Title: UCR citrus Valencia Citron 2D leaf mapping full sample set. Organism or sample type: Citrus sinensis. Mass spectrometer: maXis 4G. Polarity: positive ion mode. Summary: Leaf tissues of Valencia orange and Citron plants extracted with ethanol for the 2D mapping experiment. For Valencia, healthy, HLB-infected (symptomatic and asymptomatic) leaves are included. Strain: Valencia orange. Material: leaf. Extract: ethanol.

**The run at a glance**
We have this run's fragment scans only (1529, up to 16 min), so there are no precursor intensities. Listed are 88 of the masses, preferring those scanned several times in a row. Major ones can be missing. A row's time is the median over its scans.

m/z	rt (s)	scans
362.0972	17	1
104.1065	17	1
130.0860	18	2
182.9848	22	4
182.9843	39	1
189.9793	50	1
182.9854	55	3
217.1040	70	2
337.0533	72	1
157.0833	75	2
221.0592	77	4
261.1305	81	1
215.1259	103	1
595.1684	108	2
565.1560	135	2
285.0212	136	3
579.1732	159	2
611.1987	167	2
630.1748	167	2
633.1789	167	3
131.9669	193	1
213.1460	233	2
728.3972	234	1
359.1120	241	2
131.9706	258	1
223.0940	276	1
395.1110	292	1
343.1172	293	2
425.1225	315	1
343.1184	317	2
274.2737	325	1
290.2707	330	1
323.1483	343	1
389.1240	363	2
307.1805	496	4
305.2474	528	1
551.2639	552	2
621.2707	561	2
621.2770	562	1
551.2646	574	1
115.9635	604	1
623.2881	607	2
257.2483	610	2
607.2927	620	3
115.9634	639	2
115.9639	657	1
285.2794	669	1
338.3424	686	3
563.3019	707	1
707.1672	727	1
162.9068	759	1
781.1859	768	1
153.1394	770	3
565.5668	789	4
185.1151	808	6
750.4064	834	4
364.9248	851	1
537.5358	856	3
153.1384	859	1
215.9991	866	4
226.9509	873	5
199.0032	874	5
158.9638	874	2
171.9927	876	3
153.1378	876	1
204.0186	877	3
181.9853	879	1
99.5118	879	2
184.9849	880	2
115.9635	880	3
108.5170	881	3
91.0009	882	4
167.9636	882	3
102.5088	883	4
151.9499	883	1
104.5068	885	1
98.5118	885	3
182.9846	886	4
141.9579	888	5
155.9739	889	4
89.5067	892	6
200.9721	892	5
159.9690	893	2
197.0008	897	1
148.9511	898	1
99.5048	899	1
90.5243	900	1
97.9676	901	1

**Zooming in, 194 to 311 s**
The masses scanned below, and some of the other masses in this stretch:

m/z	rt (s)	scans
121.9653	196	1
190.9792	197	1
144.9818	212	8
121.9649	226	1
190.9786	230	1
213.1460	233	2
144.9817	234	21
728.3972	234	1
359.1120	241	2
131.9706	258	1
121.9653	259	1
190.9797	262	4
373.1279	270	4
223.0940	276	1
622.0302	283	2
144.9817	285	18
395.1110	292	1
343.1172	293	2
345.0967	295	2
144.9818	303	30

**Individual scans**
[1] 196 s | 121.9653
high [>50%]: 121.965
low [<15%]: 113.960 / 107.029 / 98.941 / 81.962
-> Reads as inorganic or metal-containing ion. A better scan would help confirm this.

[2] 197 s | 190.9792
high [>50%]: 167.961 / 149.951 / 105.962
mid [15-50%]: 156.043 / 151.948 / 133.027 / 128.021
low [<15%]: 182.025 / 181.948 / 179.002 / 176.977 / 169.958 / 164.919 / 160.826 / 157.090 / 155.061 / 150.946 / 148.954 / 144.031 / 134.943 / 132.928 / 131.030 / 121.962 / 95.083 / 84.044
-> Reads as inorganic or metal-containing ion.

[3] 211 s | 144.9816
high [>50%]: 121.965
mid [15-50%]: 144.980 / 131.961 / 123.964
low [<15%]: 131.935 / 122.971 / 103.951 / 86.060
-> Reads as inorganic or metal-containing ion.

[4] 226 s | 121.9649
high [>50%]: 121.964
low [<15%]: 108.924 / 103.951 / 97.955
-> Reads as inorganic or metal-containing ion. A better scan would help confirm this.

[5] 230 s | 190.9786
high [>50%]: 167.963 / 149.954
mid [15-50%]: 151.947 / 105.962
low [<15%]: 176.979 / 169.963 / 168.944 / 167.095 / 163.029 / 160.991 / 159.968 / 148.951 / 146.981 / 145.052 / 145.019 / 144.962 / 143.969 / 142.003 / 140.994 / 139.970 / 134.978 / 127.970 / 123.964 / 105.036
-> Reads as inorganic or metal-containing ion.

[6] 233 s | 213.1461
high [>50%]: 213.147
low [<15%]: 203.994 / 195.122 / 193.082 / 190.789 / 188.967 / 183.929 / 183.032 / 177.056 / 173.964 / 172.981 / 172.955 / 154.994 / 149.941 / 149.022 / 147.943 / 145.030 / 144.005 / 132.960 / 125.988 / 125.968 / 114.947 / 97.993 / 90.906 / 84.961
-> Composition C10H22NaO3+; not identified further. This ion alone may not settle the call.

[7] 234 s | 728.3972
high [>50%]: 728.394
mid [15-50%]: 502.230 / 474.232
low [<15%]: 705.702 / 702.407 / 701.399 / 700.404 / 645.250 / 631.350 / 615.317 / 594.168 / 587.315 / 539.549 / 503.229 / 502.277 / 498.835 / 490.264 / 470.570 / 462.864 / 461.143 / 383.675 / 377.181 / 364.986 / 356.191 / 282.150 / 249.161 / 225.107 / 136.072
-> Tentative composition C36H54N7O9+. A better scan would help confirm this.
Fragment ions: m/z 136.072 C3H10N3O3+; m/z 225.107 C7H17N2O6+; m/z 461.143 C19H21N6O8+; m/z 502.230 C24H32N5O7+; m/z 700.404 C35H54N7O8+; m/z 728.394 precursor
Ranked candidates for C36H53N7O9 [M+H]+: CC(C)CC1NC(=O)C(Cc2ccc(O)cc2)NC(=O)CNC(=O)C(CO)NC(=O)C2CCCN2C(=O)C2CCCN2C(=O)C(CC(C)C)NC1=O, p=0.13; Citrusin III, CC(C)CC1NC(=O)C2CCCN2C(=O)C(CO)NC(=O)CNC(=O)C(Cc2ccc(O)cc2)NC(=O)C2CCCN2C(=O)C(CC(C)C)NC1=O, p=0.06; other, p=0.81

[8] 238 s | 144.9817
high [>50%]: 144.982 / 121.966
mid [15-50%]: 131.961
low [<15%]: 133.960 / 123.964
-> Reads as inorganic or metal-containing ion.

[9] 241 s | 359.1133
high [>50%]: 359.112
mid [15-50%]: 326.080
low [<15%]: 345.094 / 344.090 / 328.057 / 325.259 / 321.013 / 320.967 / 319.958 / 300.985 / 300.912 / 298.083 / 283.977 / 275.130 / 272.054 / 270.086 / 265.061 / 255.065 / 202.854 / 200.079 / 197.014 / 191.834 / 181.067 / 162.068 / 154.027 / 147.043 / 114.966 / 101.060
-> C19H19O7+; most likely C19H18O7 as [M+H]+. No structure assigned.
Fragment ions: m/z 101.060 C5H9O2+; m/z 147.043 C9H7O2+; m/z 255.065 C15H11O4+; m/z 359.112 precursor

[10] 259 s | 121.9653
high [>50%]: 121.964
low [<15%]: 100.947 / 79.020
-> Reads as inorganic or metal-containing ion. A better scan would help confirm this.

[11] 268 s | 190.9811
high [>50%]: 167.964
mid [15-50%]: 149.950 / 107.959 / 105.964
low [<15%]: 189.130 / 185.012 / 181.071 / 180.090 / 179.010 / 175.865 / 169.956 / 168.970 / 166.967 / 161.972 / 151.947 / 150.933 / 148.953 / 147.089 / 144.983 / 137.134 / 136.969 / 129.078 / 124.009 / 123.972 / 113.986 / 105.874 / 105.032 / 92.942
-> Reads as inorganic or metal-containing ion. A better scan would help confirm this.

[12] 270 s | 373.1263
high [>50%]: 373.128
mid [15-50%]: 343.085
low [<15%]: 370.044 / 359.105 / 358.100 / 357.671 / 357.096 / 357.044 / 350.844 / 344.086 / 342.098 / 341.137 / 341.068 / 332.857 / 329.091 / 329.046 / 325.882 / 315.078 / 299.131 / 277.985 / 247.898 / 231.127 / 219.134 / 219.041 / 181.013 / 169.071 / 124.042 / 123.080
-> C20H21O7+; most likely C20H20O7 as [M+H]+. No structure assigned.

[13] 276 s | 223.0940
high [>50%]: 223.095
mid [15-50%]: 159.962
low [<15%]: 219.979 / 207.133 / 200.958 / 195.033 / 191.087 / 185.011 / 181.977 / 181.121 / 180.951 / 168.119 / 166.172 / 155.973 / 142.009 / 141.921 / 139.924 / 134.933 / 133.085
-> Composition C10H16NaO4+; not identified further. This ion alone may not settle the call.

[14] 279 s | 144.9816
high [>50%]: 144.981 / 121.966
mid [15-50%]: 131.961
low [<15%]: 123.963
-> Reads as inorganic or metal-containing ion.

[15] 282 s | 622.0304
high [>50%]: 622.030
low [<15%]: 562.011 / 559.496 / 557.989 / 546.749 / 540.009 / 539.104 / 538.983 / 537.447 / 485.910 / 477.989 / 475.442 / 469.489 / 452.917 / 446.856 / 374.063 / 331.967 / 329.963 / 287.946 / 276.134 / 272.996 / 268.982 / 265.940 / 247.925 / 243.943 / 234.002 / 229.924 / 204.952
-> Neutral losses: C2H4O2 to 562.011.

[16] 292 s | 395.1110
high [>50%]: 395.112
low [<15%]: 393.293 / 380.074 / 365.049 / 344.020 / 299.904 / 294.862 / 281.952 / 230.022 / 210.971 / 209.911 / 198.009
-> Composition C20H20NaO7+; not identified further. A better scan would help confirm this.

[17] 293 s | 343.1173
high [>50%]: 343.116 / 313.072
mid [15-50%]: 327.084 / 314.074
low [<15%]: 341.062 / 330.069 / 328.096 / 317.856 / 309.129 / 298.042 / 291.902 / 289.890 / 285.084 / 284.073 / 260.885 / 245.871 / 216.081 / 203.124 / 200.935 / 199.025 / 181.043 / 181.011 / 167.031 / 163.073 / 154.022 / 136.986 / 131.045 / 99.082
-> C19H19O6+; most likely C19H18O6 as [M+H]+. No structure assigned.
Fragment ions: m/z 199.025 C8H7O6+; m/z 313.072 C17H13O6+; m/z 327.084 C18H15O6+; m/z 343.116 precursor

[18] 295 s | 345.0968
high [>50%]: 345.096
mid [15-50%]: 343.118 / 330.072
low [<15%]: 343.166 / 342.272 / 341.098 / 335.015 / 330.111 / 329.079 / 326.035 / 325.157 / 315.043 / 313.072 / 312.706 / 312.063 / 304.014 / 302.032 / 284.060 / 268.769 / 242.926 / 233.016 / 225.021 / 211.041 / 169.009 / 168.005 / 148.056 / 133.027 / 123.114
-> C18H17O7+; most likely C18H16O7 as [M+H]+. No structure assigned.

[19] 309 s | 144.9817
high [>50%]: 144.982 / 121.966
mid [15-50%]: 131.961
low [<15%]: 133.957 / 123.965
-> Reads as inorganic or metal-containing ion.

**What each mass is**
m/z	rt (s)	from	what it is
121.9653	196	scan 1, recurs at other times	probably an inorganic or metal-containing ion (perhaps background, or a peak's tail)
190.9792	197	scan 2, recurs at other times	probably an inorganic or metal-containing ion (perhaps background, or a peak's tail)
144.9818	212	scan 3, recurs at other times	probably an inorganic or metal-containing ion (perhaps background, or a peak's tail)
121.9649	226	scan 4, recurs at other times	probably an inorganic or metal-containing ion (perhaps background, or a peak's tail)
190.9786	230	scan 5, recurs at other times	probably an inorganic or metal-containing ion (perhaps background, or a peak's tail)
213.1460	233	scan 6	probably C10H22NaO3+
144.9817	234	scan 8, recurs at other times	probably an inorganic or metal-containing ion (perhaps background, or a peak's tail)
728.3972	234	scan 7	tentatively C36H54N7O9+
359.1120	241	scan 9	probably C19H18O7 [M+H]+
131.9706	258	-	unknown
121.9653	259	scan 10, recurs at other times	probably an inorganic or metal-containing ion (perhaps background, or a peak's tail)
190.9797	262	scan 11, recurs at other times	probably an inorganic or metal-containing ion (perhaps background, or a peak's tail)
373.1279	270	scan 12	probably C20H20O7 [M+H]+
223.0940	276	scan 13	probably C10H16NaO4+
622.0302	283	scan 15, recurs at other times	unknown (perhaps background, or a peak's tail)
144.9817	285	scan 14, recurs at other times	probably an inorganic or metal-containing ion (perhaps background, or a peak's tail)
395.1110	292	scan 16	probably C20H20NaO7+
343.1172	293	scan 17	probably C19H18O6 [M+H]+
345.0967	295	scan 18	probably C18H16O7 [M+H]+
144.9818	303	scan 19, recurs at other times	probably an inorganic or metal-containing ion (perhaps background, or a peak's tail)